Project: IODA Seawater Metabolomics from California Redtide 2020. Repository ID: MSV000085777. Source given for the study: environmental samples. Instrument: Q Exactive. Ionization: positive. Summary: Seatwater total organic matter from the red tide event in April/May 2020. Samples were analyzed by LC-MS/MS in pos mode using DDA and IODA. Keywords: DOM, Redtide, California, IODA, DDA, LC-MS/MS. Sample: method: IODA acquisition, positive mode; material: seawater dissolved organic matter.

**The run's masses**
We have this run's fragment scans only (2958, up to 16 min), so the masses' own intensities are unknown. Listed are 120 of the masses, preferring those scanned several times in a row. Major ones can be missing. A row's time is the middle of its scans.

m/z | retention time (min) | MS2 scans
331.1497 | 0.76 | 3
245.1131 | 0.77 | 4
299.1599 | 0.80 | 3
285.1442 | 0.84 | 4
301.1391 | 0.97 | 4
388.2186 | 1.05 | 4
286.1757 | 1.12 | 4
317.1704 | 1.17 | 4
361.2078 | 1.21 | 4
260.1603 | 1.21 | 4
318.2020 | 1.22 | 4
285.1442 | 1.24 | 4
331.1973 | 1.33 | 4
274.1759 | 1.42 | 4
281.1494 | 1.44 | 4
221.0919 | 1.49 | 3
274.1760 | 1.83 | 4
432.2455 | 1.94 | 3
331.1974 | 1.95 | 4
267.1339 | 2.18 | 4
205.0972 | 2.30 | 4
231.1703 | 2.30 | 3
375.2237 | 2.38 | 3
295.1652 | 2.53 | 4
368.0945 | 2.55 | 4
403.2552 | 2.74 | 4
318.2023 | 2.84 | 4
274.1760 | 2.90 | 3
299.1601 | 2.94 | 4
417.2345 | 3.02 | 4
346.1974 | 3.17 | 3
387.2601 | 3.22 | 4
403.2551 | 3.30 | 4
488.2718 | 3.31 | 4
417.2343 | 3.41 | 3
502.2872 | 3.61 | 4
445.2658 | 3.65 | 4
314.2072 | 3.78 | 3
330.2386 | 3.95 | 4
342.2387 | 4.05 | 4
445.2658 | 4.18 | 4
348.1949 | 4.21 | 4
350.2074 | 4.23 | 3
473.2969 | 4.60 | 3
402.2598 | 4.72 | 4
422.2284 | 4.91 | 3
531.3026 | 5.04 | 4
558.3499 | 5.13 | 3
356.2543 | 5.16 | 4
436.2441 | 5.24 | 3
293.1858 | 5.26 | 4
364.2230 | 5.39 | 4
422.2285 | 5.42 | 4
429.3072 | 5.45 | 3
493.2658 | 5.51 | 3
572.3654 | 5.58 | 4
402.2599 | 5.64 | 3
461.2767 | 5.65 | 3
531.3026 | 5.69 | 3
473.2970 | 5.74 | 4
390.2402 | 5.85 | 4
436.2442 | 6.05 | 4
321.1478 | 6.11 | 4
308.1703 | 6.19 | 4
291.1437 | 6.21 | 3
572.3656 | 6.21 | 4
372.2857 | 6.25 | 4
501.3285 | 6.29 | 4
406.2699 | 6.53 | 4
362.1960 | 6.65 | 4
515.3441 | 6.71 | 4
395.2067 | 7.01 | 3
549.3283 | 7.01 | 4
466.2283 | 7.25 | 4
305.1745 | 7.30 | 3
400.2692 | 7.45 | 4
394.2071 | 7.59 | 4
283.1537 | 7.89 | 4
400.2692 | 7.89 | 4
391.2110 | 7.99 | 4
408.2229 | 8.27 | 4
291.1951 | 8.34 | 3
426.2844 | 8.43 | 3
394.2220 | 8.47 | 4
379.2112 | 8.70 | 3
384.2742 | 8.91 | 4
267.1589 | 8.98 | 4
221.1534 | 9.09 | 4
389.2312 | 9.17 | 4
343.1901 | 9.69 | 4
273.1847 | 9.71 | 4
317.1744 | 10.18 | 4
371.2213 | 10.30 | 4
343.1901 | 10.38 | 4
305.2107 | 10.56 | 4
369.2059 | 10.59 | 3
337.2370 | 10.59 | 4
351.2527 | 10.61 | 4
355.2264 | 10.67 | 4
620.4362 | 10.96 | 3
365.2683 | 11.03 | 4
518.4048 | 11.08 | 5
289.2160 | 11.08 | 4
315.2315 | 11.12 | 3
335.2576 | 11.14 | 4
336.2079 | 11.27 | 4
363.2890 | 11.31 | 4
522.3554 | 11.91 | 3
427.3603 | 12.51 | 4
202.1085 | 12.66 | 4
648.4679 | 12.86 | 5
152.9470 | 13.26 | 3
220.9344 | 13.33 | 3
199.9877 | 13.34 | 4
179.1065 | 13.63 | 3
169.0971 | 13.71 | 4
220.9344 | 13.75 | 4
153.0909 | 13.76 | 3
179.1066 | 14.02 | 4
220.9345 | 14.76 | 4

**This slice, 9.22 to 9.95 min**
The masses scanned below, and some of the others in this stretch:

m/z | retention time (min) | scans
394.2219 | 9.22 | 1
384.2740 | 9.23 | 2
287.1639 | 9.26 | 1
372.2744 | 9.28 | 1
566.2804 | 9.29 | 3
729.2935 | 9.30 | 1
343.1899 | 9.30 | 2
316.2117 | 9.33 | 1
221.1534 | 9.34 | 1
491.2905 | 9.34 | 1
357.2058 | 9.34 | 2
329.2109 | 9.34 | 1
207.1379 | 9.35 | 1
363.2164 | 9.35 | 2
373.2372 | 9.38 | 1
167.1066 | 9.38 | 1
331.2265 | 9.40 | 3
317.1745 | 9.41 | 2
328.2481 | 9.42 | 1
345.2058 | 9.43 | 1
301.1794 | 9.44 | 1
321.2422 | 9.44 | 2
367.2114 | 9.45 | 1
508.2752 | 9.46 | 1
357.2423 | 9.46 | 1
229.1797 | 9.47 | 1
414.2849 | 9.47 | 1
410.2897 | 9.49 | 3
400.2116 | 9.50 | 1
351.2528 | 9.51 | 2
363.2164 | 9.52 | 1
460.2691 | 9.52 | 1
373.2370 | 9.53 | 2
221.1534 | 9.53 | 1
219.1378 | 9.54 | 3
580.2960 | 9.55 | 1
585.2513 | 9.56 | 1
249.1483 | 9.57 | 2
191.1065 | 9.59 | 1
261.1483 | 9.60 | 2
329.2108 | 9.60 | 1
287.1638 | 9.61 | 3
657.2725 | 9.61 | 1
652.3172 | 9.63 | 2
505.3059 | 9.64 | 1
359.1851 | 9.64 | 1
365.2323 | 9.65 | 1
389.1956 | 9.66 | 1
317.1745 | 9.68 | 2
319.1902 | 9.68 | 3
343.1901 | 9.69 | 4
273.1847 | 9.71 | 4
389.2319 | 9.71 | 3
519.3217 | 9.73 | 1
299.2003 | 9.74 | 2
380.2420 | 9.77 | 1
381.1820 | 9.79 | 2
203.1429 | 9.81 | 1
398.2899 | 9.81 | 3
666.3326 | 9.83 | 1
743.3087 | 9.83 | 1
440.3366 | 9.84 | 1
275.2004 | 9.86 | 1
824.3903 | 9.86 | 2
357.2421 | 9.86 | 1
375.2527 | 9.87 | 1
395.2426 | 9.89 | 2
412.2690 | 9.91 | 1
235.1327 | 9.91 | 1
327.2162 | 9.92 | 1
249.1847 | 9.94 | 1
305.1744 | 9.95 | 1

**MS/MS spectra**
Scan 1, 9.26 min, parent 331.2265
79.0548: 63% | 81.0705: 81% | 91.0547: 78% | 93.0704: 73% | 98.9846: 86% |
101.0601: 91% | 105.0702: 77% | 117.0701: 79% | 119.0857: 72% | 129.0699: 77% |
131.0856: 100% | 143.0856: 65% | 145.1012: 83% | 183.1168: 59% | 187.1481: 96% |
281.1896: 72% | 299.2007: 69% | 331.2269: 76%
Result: Ion formula C21H31O3+; adduct and structure open. Confidence 1.00.
Peaks:
331.2269 C21H31O3+ precursor
299.2007 C20H27O2+ loss of CH4O
281.1896 C20H25O+
187.1481 C14H19+
183.1168 C14H15+
145.1012 C11H13+
143.0856 C11H11+
131.0856 C10H11+
129.0699 C10H9+
119.0857 C9H11+
117.0701 C9H9+
105.0702 C8H9+
101.0601 C5H9O2+
93.0704 C7H9+
91.0547 C7H7+
81.0705 C6H9+
79.0548 C6H7+

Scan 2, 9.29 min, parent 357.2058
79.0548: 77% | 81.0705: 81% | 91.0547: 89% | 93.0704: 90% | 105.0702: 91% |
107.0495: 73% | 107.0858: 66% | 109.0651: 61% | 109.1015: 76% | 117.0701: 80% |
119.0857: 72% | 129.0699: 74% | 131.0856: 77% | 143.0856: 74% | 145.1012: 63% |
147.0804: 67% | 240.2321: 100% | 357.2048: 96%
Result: Ion formula C22H29O4+; adduct and structure open. Confidence 1.00.
Peaks:
357.2048 C22H29O4+ precursor
147.0804 C10H11O+
145.1012 C11H13+
143.0856 C11H11+
131.0856 C10H11+
129.0699 C10H9+
119.0857 C9H11+
117.0701 C9H9+
109.1015 C8H13+
109.0651 C7H9O+
107.0858 C8H11+
107.0495 C7H7O+
105.0702 C8H9+
93.0704 C7H9+
91.0547 C7H7+
81.0705 C6H9+
79.0548 C6H7+

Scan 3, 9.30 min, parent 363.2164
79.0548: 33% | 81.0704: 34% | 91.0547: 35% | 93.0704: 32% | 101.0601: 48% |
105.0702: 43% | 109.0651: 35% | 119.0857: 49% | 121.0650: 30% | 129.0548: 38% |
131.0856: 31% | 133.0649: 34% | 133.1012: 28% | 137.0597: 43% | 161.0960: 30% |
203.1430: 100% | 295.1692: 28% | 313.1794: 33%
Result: C21H31O5+; most likely C21H30O5 as [M+H]+. No structure assigned. Confidence 0.74.
Peaks:
313.1794 C20H25O3+
295.1692 C20H23O2+
203.1430 C14H19O+
161.0960 C11H13O+
137.0597 C8H9O2+
133.1012 C10H13+
133.0649 C9H9O+
131.0856 C10H11+
129.0548 C6H9O3+
121.0650 C8H9O+
119.0857 C9H11+
109.0651 C7H9O+
105.0702 C8H9+
101.0601 C5H9O2+
93.0704 C7H9+
91.0547 C7H7+
81.0704 C6H9+
79.0548 C6H7+

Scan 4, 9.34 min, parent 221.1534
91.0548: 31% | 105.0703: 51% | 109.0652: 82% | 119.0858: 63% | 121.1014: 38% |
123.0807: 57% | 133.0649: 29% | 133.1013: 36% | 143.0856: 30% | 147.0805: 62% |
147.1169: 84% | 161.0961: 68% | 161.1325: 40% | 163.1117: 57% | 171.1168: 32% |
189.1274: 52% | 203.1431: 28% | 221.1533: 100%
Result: Ion formula C14H21O2+; adduct and structure open. Confidence 1.00.
Peaks:
221.1533 C14H21O2+ precursor
203.1431 C14H19O+ loss of H2O
189.1274 C13H17O+ loss of CH4O
171.1168 C13H15+
163.1117 C11H15O+ loss of C3H6O
161.1325 C12H17+ loss of C2H4O2
161.0961 C11H13O+ loss of C3H8O
147.1169 C11H15+ loss of C3H6O2
147.0805 C10H11O+ loss of C4H10O
143.0856 C11H11+
133.1013 C10H13+ loss of C4H8O2
133.0649 C9H9O+ loss of C5H12O
123.0807 C8H11O+ loss of C6H10O
121.1014 C9H13+
119.0858 C9H11+
109.0652 C7H9O+
105.0703 C8H9+
91.0548 C7H7+

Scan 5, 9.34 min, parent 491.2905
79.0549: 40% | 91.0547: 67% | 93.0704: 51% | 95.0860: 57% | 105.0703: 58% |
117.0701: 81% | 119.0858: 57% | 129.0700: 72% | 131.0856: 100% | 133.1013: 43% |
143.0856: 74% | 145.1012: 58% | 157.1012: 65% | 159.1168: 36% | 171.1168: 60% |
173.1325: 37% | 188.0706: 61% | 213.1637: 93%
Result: Tentative formulas, best first: C30H39N2O4+ 0.63. If right, neutral C30H38N2O4, [M+H]+. Assuming C30H39N2O4+: fragments: 213.1637 C16H21+, 188.0706 C11H10NO2+, 173.1325 C13H17+, 171.1168 C13H15+, 159.1168 C12H15+, 157.1012 C12H13+, 145.1012 C11H13+, 143.0856 C11H11+, 133.1013 C10H13+, 131.0856 C10H11+, 129.0700 C10H9+, 119.0858 C9H11+, 117.0701 C9H9+, 105.0703 C8H9+, 95.0860 C7H11+, 93.0704 C7H9+, 91.0547 C7H7+, 79.0549 C6H7+. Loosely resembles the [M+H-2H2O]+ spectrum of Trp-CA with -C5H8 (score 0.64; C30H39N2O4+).

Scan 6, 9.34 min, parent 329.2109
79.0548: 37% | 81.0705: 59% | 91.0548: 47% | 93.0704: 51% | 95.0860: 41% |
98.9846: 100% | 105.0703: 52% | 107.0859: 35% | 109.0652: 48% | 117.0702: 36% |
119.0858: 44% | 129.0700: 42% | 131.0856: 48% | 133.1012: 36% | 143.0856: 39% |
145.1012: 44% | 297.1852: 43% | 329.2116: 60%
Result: Ion formula C21H29O3+; adduct and structure open. Confidence 0.99.
Peaks:
329.2116 C21H29O3+ precursor
297.1852 C20H25O2+ loss of CH4O
145.1012 C11H13+
143.0856 C11H11+
133.1012 C10H13+
131.0856 C10H11+
129.0700 C10H9+
119.0858 C9H11+
117.0702 C9H9+
109.0652 C7H9O+
107.0859 C8H11+
105.0703 C8H9+
95.0860 C7H11+
93.0704 C7H9+
91.0548 C7H7+
81.0705 C6H9+
79.0548 C6H7+

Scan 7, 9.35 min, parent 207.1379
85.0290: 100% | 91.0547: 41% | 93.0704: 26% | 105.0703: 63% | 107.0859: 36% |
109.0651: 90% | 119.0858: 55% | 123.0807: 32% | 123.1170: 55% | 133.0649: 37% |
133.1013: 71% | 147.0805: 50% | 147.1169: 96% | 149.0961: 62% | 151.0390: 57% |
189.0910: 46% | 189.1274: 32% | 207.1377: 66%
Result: Ion formula C13H19O2+; adduct and structure open. Confidence 1.00.
Peaks:
207.1377 C13H19O2+ precursor
189.1274 C13H17O+ loss of H2O
149.0961 C10H13O+ loss of C3H6O
147.1169 C11H15+ loss of C2H4O2
147.0805 C10H11O+ loss of C3H8O
133.1013 C10H13+ loss of C3H6O2
133.0649 C9H9O+ loss of C4H10O
123.1170 C9H15+ loss of C4H4O2
123.0807 C8H11O+ loss of C5H8O
119.0858 C9H11+ loss of C4H8O2
109.0651 C7H9O+ loss of C6H10O
107.0859 C8H11+
105.0703 C8H9+
93.0704 C7H9+
91.0547 C7H7+
85.0290 C4H5O2+

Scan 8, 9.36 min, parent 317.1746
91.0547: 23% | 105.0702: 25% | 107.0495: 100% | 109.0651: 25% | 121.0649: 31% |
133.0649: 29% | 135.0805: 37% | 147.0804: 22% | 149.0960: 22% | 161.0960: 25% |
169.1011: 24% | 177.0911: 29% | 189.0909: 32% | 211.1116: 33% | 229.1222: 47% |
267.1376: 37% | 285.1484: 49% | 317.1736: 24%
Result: C19H25O4+; most likely C19H24O4 as [M+H]+. No structure assigned. Confidence 0.84.
Peaks:
317.1736 C19H25O4+ precursor
285.1484 C18H21O3+ loss of CH4O
267.1376 C18H19O2+
229.1222 C15H17O2+ loss of C4H8O2
211.1116 C15H15O+
189.0909 C12H13O2+
177.0911 C11H13O2+
169.1011 C13H13+
161.0960 C11H13O+
149.0960 C10H13O+
147.0804 C10H11O+
135.0805 C9H11O+
133.0649 C9H9O+
121.0649 C8H9O+
109.0651 C7H9O+
107.0495 C7H7O+
105.0702 C8H9+
91.0547 C7H7+

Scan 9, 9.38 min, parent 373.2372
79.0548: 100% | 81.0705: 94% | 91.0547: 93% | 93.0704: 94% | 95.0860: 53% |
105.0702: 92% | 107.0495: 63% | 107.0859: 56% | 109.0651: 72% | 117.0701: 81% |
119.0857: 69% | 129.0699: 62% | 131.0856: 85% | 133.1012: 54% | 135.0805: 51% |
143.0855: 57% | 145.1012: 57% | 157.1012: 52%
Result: [M+H]+ of C23H32O4; a weak lead is Prorenoate, CC12CCC(=O)C=C1C1CC1C1C2CCC2(C)C1CCC2(O)CCC(=O)O or something close to it. Confidence 0.50.
Peaks:
157.1012 C12H13+
145.1012 C11H13+
143.0855 C11H11+
135.0805 C9H11O+
133.1012 C10H13+
131.0856 C10H11+
129.0699 C10H9+
119.0857 C9H11+
117.0701 C9H9+
109.0651 C7H9O+
107.0859 C8H11+
107.0495 C7H7O+
105.0702 C8H9+
95.0860 C7H11+
93.0704 C7H9+
91.0547 C7H7+
81.0705 C6H9+
79.0548 C6H7+
Possible structures for C23H32O4 [M+H]+ (probability):
Prorenoate, CC12CCC(=O)C=C1C1CC1C1C2CCC2(C)C1CCC2(O)CCC(=O)O, p=16%
CCC=CCC(O)C=CC=CCC=CC=CC(C=O)CC=CCCOC=O, p=6%
other, p=78%

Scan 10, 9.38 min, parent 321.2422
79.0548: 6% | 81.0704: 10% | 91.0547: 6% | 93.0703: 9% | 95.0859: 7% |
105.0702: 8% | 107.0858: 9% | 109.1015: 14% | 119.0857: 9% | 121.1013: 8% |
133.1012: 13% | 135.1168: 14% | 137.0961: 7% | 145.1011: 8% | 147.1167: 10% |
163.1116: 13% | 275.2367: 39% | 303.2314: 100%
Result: C20H33O3+; most likely C20H32O3 as [M+H]+. No structure assigned. Confidence 0.87.
Peaks:
303.2314 C20H31O2+ loss of H2O
275.2367 C19H31O+ loss of CH2O2
163.1116 C11H15O+
147.1167 C11H15+
145.1011 C11H13+
137.0961 C9H13O+
135.1168 C10H15+
133.1012 C10H13+
121.1013 C9H13+
119.0857 C9H11+
109.1015 C8H13+
107.0858 C8H11+
105.0702 C8H9+
95.0859 C7H11+
93.0703 C7H9+
91.0547 C7H7+
81.0704 C6H9+
79.0548 C6H7+
Possible structures for C20H32O3 [M+H]+ (probability):
12,15-Epoxy-13,14-dimethyloctadeca-12,14,16-trienoic acid, CC=Cc1oc(CCCCCCCCCCC(=O)O)c(C)c1C, p=36%
6-Oxocativic acid, CC1=CC(=O)C2C(C)(C)CCCC2(C)C1CCC(C)CC(=O)O, p=6%
other, p=58%

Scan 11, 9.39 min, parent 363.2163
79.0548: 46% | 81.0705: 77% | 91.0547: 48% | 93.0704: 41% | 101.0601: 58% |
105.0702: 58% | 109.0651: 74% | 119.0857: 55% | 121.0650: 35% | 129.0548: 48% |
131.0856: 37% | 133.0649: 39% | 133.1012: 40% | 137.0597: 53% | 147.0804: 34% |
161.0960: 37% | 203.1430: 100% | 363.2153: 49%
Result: C21H31O5+; most likely C21H30O5 as [M+H]+. No structure assigned. Confidence 0.75.
Peaks:
363.2153 C21H31O5+ precursor
203.1430 C14H19O+
161.0960 C11H13O+
147.0804 C10H11O+
137.0597 C8H9O2+
133.1012 C10H13+
133.0649 C9H9O+
131.0856 C10H11+
129.0548 C6H9O3+
121.0650 C8H9O+
119.0857 C9H11+
109.0651 C7H9O+
105.0702 C8H9+
101.0601 C5H9O2+
93.0704 C7H9+
91.0547 C7H7+
81.0705 C6H9+
79.0548 C6H7+

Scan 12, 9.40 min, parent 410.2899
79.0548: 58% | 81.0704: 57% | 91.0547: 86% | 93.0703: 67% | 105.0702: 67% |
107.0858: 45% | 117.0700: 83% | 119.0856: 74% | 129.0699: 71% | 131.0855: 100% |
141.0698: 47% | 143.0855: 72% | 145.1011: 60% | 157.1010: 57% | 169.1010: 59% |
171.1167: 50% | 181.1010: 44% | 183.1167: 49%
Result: Ion formula C23H40NO5+; adduct and structure open. Confidence 1.00.
Peaks:
183.1167 C14H15+
181.1010 C14H13+
171.1167 C13H15+
169.1010 C13H13+
157.1010 C12H13+
145.1011 C11H13+
143.0855 C11H11+
141.0698 C11H9+
131.0855 C10H11+
129.0699 C10H9+
119.0856 C9H11+
117.0700 C9H9+
107.0858 C8H11+
105.0702 C8H9+
93.0703 C7H9+
91.0547 C7H7+
81.0704 C6H9+
79.0548 C6H7+

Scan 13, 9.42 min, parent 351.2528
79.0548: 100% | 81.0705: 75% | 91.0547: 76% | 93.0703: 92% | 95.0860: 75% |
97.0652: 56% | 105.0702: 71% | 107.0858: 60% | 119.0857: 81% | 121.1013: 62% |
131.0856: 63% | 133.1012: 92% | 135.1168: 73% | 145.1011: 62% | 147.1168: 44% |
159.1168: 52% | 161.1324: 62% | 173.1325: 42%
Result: C21H35O4+; most likely C21H34O4 as [M+H]+. No structure assigned. Confidence 0.94.
Peaks:
173.1325 C13H17+
161.1324 C12H17+
159.1168 C12H15+
147.1168 C11H15+
145.1011 C11H13+
135.1168 C10H15+
133.1012 C10H13+
131.0856 C10H11+
121.1013 C9H13+
119.0857 C9H11+
107.0858 C8H11+
105.0702 C8H9+
97.0652 C6H9O+
95.0860 C7H11+
93.0703 C7H9+
91.0547 C7H7+
81.0705 C6H9+
79.0548 C6H7+

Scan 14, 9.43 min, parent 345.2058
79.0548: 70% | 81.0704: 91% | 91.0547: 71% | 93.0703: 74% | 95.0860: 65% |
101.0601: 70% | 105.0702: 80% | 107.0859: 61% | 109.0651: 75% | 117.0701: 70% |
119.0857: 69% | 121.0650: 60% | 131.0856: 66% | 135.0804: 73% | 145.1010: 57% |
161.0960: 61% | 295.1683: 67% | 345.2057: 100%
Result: Ion formula C21H29O4+; adduct and structure open. Confidence 1.00.
Peaks:
345.2057 C21H29O4+ precursor
161.0960 C11H13O+
145.1010 C11H13+
135.0804 C9H11O+
131.0856 C10H11+
121.0650 C8H9O+
119.0857 C9H11+
117.0701 C9H9+
109.0651 C7H9O+
107.0859 C8H11+
105.0702 C8H9+
101.0601 C5H9O2+
95.0860 C7H11+
93.0703 C7H9+
91.0547 C7H7+
81.0704 C6H9+
79.0548 C6H7+

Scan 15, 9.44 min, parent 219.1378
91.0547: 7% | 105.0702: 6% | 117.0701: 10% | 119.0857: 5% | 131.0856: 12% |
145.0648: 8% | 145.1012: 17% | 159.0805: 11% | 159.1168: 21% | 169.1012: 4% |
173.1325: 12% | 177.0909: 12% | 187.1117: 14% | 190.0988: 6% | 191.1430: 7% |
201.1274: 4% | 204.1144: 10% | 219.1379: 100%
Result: Ion formula C14H19O2+; adduct and structure open. This scan alone may not settle the call. Confidence 0.98.
Peaks:
219.1379 C14H19O2+ precursor
204.1144 C13H16O2+•
201.1274 C14H17O+ loss of H2O
191.1430 C13H19O+ loss of CO
190.0988 C12H14O2+•
187.1117 C13H15O+ loss of CH4O
177.0909 C11H13O2+ loss of C3H6
173.1325 C13H17+ loss of CH2O2
169.1012 C13H13+
159.1168 C12H15+ loss of C2H4O2
159.0805 C11H11O+ loss of C3H8O
145.1012 C11H13+ loss of C3H6O2
145.0648 C10H9O+ loss of C4H10O
131.0856 C10H11+ loss of C4H8O2
119.0857 C9H11+
117.0701 C9H9+
105.0702 C8H9+
91.0547 C7H7+

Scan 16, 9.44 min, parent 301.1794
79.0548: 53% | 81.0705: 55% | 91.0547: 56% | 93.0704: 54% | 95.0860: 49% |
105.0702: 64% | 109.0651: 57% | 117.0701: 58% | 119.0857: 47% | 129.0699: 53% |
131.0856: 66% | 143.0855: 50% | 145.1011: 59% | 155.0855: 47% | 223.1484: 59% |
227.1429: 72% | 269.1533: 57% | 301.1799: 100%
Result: Ion formula C19H25O3+; adduct and structure open. Confidence 1.00.
Peaks:
301.1799 C19H25O3+ precursor
269.1533 C18H21O2+ loss of CH4O
227.1429 C16H19O+ loss of C3H6O2
223.1484 C17H19+ loss of C2H6O3
155.0855 C12H11+
145.1011 C11H13+
143.0855 C11H11+
131.0856 C10H11+
129.0699 C10H9+
119.0857 C9H11+
117.0701 C9H9+
109.0651 C7H9O+
105.0702 C8H9+
95.0860 C7H11+
93.0704 C7H9+
91.0547 C7H7+
81.0705 C6H9+
79.0548 C6H7+

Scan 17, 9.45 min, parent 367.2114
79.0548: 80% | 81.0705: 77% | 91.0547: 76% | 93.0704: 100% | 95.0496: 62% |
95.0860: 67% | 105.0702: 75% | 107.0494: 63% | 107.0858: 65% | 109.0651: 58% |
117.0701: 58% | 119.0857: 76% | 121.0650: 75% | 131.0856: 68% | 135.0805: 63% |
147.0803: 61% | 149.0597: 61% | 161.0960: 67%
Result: C20H31O6+; most likely C20H30O6 as [M+H]+. No structure assigned. Confidence 0.84.
Peaks:
161.0960 C11H13O+
149.0597 C9H9O2+
147.0803 C10H11O+
135.0805 C9H11O+
131.0856 C10H11+
121.0650 C8H9O+
119.0857 C9H11+
117.0701 C9H9+
109.0651 C7H9O+
107.0858 C8H11+
107.0494 C7H7O+
105.0702 C8H9+
95.0860 C7H11+
95.0496 C6H7O+
93.0704 C7H9+
91.0547 C7H7+
81.0705 C6H9+
79.0548 C6H7+

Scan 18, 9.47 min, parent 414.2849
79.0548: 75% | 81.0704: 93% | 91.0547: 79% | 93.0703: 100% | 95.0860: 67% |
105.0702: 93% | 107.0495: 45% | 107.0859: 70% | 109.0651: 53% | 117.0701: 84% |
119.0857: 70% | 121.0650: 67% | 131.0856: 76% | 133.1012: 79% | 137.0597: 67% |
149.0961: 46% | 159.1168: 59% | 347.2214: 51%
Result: C22H40NO6+; most likely C22H36O6 as [M+NH4]+. No structure assigned. Confidence 0.95.
Peaks:
347.2214 C21H31O4+
159.1168 C12H15+
149.0961 C10H13O+
137.0597 C8H9O2+
133.1012 C10H13+
131.0856 C10H11+
121.0650 C8H9O+
119.0857 C9H11+
117.0701 C9H9+
109.0651 C7H9O+
107.0859 C8H11+
107.0495 C7H7O+
105.0702 C8H9+
95.0860 C7H11+
93.0703 C7H9+
91.0547 C7H7+
81.0704 C6H9+
79.0548 C6H7+

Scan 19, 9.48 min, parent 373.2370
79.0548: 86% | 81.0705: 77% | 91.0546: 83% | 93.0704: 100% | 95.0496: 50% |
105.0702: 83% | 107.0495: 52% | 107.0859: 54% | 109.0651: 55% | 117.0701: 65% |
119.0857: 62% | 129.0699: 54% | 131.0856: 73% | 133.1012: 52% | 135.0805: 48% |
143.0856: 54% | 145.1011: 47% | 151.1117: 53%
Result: Level 3: C23H32O4 | [M+H]+ | Prorenoate or isomer | CC12CCC(=O)C=C1C1CC1C1C2CCC2(C)C1CCC2(O)CCC(=O)O.
Peaks:
145.1011 C11H13+
143.0856 C11H11+
135.0805 C9H11O+
133.1012 C10H13+
131.0856 C10H11+
129.0699 C10H9+
119.0857 C9H11+
117.0701 C9H9+
109.0651 C7H9O+
107.0859 C8H11+
105.0702 C8H9+
93.0704 C7H9+
91.0546 C7H7+
81.0705 C6H9+
79.0548 C6H7+

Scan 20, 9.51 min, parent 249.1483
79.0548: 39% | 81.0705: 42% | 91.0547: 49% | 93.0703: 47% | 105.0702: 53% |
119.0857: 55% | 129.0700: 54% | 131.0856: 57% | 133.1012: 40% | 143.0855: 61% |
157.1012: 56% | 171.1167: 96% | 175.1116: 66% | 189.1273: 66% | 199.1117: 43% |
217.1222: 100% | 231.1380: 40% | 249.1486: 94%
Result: Ion formula C15H21O3+; adduct and structure open. Confidence 1.00.
Peaks:
249.1486 C15H21O3+ precursor
231.1380 C15H19O2+ loss of H2O
217.1222 C14H17O2+ loss of CH4O
199.1117 C14H15O+
189.1273 C13H17O+ loss of C2H4O2
175.1116 C12H15O+ loss of C3H6O2
171.1167 C13H15+ loss of C2H6O3
157.1012 C12H13+ loss of C3H8O3
143.0855 C11H11+
133.1012 C10H13+
131.0856 C10H11+
129.0700 C10H9+
119.0857 C9H11+
105.0702 C8H9+
93.0703 C7H9+
91.0547 C7H7+
81.0705 C6H9+
79.0548 C6H7+

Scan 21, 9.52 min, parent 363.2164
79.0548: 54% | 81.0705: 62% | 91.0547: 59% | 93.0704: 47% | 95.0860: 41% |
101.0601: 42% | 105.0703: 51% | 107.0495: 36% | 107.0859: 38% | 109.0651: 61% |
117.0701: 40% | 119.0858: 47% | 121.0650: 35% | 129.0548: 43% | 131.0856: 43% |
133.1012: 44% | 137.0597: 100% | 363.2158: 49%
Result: C21H31O5+; most likely C21H30O5 as [M+H]+. No structure assigned. Confidence 0.75.
Peaks:
363.2158 C21H31O5+ precursor
137.0597 C8H9O2+
133.1012 C10H13+
131.0856 C10H11+
129.0548 C6H9O3+
121.0650 C8H9O+
119.0858 C9H11+
117.0701 C9H9+
109.0651 C7H9O+
107.0859 C8H11+
107.0495 C7H7O+
105.0703 C8H9+
101.0601 C5H9O2+
95.0860 C7H11+
93.0704 C7H9+
91.0547 C7H7+
81.0705 C6H9+
79.0548 C6H7+

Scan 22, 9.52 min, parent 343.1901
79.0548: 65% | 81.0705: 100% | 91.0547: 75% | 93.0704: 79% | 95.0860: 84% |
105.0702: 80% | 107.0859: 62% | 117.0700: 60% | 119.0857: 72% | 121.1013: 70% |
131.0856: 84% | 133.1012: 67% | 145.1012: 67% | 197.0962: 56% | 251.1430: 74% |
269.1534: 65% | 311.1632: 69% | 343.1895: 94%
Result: Ion formula C21H27O4+; adduct and structure open. Confidence 0.99.
Peaks:
343.1895 C21H27O4+ precursor
269.1534 C18H21O2+ loss of C3H6O2
251.1430 C18H19O+ loss of C3H8O3
197.0962 C14H13O+
145.1012 C11H13+
133.1012 C10H13+
131.0856 C10H11+
121.1013 C9H13+
119.0857 C9H11+
117.0700 C9H9+
107.0859 C8H11+
105.0702 C8H9+
95.0860 C7H11+
93.0704 C7H9+
91.0547 C7H7+
81.0705 C6H9+
79.0548 C6H7+

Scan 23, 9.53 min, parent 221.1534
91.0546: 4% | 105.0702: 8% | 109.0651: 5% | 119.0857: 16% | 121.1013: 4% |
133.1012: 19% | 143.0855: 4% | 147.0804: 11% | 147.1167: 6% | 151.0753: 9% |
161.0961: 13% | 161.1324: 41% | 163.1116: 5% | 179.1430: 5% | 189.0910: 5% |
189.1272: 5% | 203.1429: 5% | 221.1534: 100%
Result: Ion formula C14H21O2+; adduct and structure open. Confidence 1.00.
Peaks:
221.1534 C14H21O2+ precursor
203.1429 C14H19O+ loss of H2O
189.1272 C13H17O+ loss of CH4O
179.1430 C12H19O+ loss of C2H2O
163.1116 C11H15O+ loss of C3H6O
161.1324 C12H17+ loss of C2H4O2
161.0961 C11H13O+ loss of C3H8O
151.0753 C9H11O2+ loss of C5H10
147.1167 C11H15+ loss of C3H6O2
147.0804 C10H11O+ loss of C4H10O
143.0855 C11H11+
133.1012 C10H13+ loss of C4H8O2
121.1013 C9H13+
119.0857 C9H11+
109.0651 C7H9O+
105.0702 C8H9+
91.0546 C7H7+

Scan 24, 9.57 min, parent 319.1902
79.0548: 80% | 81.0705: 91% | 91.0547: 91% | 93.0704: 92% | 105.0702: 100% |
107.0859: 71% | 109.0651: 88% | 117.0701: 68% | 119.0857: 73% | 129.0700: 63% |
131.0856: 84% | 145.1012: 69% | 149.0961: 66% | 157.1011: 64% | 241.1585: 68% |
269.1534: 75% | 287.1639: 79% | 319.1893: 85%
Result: C19H27O4+; most likely C19H26O4 as [M+H]+. No structure assigned. Confidence 0.83.
Peaks:
319.1893 C19H27O4+ precursor
287.1639 C18H23O3+ loss of CH4O
269.1534 C18H21O2+
241.1585 C17H21O+ loss of C2H6O3
157.1011 C12H13+
149.0961 C10H13O+
145.1012 C11H13+
131.0856 C10H11+
129.0700 C10H9+
119.0857 C9H11+
117.0701 C9H9+
109.0651 C7H9O+
107.0859 C8H11+
105.0702 C8H9+
93.0704 C7H9+
91.0547 C7H7+
81.0705 C6H9+
79.0548 C6H7+

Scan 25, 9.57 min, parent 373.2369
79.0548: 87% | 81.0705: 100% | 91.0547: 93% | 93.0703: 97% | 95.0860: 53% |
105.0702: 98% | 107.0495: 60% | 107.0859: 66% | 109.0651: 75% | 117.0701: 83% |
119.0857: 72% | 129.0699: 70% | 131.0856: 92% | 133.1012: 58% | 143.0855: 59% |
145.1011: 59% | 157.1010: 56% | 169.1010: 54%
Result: [M+H]+ of C23H32O4; a weak lead is Prorenoate, CC12CCC(=O)C=C1C1CC1C1C2CCC2(C)C1CCC2(O)CCC(=O)O or something close to it. Confidence 0.50.
Peaks:
169.1010 C13H13+
157.1010 C12H13+
145.1011 C11H13+
143.0855 C11H11+
133.1012 C10H13+
131.0856 C10H11+
129.0699 C10H9+
119.0857 C9H11+
117.0701 C9H9+
109.0651 C7H9O+
107.0859 C8H11+
107.0495 C7H7O+
105.0702 C8H9+
95.0860 C7H11+
93.0703 C7H9+
91.0547 C7H7+
81.0705 C6H9+
79.0548 C6H7+
Possible structures for C23H32O4 [M+H]+ (probability):
Prorenoate, CC12CCC(=O)C=C1C1CC1C1C2CCC2(C)C1CCC2(O)CCC(=O)O, p=16%
CCC=CCC(O)C=CC=CCC=CC=CC(C=O)CC=CCCOC=O, p=6%
other, p=78%

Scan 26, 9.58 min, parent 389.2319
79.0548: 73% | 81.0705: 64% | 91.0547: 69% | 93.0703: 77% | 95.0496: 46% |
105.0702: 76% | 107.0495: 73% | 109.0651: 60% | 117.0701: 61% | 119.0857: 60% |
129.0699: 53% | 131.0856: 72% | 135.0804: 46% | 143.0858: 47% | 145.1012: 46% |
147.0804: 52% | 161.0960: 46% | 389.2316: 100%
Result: Ion formula C23H33O5+; adduct and structure open. This scan alone may not settle the call. Confidence 0.97.
Peaks:
389.2316 C23H33O5+ precursor
161.0960 C11H13O+
147.0804 C10H11O+
145.1012 C11H13+
143.0858 C11H11+
135.0804 C9H11O+
131.0856 C10H11+
129.0699 C10H9+
119.0857 C9H11+
117.0701 C9H9+
109.0651 C7H9O+
107.0495 C7H7O+
105.0702 C8H9+
95.0496 C6H7O+
93.0703 C7H9+
91.0547 C7H7+
81.0705 C6H9+
79.0548 C6H7+

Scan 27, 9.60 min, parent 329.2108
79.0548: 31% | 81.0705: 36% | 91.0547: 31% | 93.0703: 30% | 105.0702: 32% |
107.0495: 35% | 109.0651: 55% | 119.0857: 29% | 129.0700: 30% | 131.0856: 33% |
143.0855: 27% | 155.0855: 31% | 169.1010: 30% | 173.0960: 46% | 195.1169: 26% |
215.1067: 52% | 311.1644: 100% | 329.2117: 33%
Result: Ion formula C21H29O3+; adduct and structure open. Confidence 0.99.
Peaks:
329.2117 C21H29O3+ precursor
215.1067 C14H15O2+
195.1169 C15H15+
173.0960 C12H13O+
169.1010 C13H13+
155.0855 C12H11+
143.0855 C11H11+
131.0856 C10H11+
129.0700 C10H9+
119.0857 C9H11+
109.0651 C7H9O+
107.0495 C7H7O+
105.0702 C8H9+
93.0703 C7H9+
91.0547 C7H7+
81.0705 C6H9+
79.0548 C6H7+

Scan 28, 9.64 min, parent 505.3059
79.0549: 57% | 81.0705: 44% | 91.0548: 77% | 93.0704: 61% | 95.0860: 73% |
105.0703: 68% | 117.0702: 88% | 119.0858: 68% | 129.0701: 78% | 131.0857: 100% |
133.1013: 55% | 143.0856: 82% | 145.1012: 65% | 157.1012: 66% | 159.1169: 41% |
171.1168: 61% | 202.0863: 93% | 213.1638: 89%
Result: C31H41N2O4+; most likely C31H40N2O4 as [M+H]+. No structure assigned. Confidence 0.70.
Peaks:
213.1638 C16H21+
202.0863 C12H12NO2+
171.1168 C13H15+
159.1169 C12H15+
157.1012 C12H13+
145.1012 C11H13+
143.0856 C11H11+
133.1013 C10H13+
131.0857 C10H11+
129.0701 C10H9+
119.0858 C9H11+
117.0702 C9H9+
105.0703 C8H9+
95.0860 C7H11+
93.0704 C7H9+
91.0548 C7H7+
81.0705 C6H9+
79.0549 C6H7+

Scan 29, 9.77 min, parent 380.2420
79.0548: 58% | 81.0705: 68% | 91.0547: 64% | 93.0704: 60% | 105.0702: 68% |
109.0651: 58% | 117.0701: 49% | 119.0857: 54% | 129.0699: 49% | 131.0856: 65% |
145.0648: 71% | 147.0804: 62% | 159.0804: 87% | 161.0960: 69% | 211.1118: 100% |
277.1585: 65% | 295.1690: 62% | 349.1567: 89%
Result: Tentative composition C21H34NO5+. Confidence 0.62.
Peaks:
295.1690 C20H23O2+
277.1585 C20H21O+
161.0960 C11H13O+
159.0804 C11H11O+
147.0804 C10H11O+
145.0648 C10H9O+
131.0856 C10H11+
129.0699 C10H9+
119.0857 C9H11+
117.0701 C9H9+
109.0651 C7H9O+
105.0702 C8H9+
93.0704 C7H9+
91.0547 C7H7+
81.0705 C6H9+
79.0548 C6H7+

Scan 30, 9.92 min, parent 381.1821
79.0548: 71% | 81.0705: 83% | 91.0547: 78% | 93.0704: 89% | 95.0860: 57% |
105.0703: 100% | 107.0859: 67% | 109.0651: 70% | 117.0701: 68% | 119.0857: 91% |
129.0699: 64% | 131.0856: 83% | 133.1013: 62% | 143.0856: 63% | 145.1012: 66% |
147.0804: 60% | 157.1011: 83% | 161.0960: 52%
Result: Tentative composition C22H30KO3+. This ion alone may not settle the call. Confidence 0.68.
Peaks:
161.0960 C11H13O+
157.1011 C12H13+
147.0804 C10H11O+
145.1012 C11H13+
143.0856 C11H11+
133.1013 C10H13+
131.0856 C10H11+
129.0699 C10H9+
119.0857 C9H11+
117.0701 C9H9+
109.0651 C7H9O+
107.0859 C8H11+
105.0703 C8H9+
95.0860 C7H11+
93.0704 C7H9+
91.0547 C7H7+
81.0705 C6H9+
79.0548 C6H7+

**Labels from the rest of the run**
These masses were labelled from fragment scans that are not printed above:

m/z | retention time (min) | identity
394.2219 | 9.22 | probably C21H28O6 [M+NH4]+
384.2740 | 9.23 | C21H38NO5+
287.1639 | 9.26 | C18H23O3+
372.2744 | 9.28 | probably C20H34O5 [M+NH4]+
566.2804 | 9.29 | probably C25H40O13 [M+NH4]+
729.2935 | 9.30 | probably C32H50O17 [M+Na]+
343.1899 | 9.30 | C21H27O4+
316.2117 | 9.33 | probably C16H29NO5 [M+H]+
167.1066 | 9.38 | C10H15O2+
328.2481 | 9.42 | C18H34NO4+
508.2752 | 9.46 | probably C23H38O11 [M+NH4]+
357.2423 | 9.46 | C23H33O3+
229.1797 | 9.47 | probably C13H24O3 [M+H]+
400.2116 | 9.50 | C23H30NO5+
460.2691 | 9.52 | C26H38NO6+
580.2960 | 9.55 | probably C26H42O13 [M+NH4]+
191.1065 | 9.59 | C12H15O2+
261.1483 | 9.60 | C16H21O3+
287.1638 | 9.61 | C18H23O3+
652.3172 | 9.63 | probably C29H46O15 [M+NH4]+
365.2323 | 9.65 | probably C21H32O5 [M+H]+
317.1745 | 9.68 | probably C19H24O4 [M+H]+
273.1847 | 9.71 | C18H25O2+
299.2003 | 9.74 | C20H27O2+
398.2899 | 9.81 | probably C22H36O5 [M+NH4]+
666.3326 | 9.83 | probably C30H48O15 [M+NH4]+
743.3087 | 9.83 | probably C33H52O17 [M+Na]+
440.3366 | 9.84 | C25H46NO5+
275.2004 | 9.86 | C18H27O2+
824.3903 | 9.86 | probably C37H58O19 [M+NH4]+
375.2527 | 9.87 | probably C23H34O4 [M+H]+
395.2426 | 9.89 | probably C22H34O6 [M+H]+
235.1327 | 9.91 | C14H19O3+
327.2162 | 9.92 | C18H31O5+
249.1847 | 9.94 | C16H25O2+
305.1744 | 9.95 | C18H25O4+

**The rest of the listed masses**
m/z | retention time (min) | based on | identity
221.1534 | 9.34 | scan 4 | C14H21O2+
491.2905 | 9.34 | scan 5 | unknown
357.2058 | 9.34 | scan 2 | C22H29O4+
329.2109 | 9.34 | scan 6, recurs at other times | C21H29O3+ (perhaps background, or a peak's tail)
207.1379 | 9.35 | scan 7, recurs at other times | C13H19O2+ (perhaps background, or a peak's tail)
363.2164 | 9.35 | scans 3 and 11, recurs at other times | probably C21H30O5 [M+H]+ (perhaps background, or a peak's tail)
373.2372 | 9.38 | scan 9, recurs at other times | tentatively Prorenoate or an isomer, C23H32O4 [M+H]+ (perhaps background, or a peak's tail)
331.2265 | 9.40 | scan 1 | C21H31O3+
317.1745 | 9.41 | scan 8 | probably C19H24O4 [M+H]+
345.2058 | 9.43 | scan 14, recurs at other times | C21H29O4+ (perhaps background, or a peak's tail)
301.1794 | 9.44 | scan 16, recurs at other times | C19H25O3+ (perhaps background, or a peak's tail)
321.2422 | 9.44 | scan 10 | probably C20H32O3 [M+H]+
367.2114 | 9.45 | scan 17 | probably C20H30O6 [M+H]+
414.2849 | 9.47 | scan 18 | probably C22H36O6 [M+NH4]+
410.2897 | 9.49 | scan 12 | C23H40NO5+
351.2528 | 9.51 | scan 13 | probably C21H34O4 [M+H]+
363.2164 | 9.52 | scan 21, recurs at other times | probably C21H30O5 [M+H]+ (perhaps background, or a peak's tail)
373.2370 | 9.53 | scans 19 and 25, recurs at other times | tentatively Prorenoate or an isomer, C23H32O4 [M+H]+ (perhaps background, or a peak's tail)
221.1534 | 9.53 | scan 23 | C14H21O2+
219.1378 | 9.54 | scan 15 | probably C14H19O2+
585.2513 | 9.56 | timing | probably [M+Na]+ of the molecule that gives 580.2960 (C26H42O13)
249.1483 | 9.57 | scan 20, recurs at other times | C15H21O3+ (perhaps background, or a peak's tail)
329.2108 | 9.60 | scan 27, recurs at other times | C21H29O3+ (perhaps background, or a peak's tail)
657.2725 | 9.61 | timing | probably [M+Na]+ of the molecule that gives 652.3172 (C29H46O15)
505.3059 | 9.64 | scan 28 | probably C31H40N2O4 [M+H]+
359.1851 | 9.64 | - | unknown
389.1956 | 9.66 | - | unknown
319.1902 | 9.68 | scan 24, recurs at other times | probably C19H26O4 [M+H]+ (perhaps background, or a peak's tail)
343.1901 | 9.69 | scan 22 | C21H27O4+
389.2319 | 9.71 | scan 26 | probably C23H33O5+
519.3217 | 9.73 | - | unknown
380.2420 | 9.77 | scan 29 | tentatively C21H34NO5+
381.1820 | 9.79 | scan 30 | tentatively C22H30KO3+
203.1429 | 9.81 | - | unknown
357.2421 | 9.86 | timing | probably [M+H-H2O]+ of the molecule that gives 375.2527 (C23H34O4)
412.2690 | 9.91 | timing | probably [M+NH4]+ of the molecule that gives 395.2426 (C22H34O6)

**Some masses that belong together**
- At 9.55 min, 2 masses probably come from one molecule, C26H42O13: 580.2960 [M+NH4]+ and 585.2513 [M+Na]+.
- At 9.63 min, 2 masses probably come from one molecule, C29H46O15: 652.3172 [M+NH4]+ and 657.2725 [M+Na]+.
- At 9.87 min, 2 masses probably come from one molecule, C23H34O4: 375.2527 [M+H]+ and 357.2421 [M+H-H2O]+.
- At 9.89 min, 2 masses probably come from one molecule, C22H34O6: 395.2426 [M+H]+ and 412.2690 [M+NH4]+.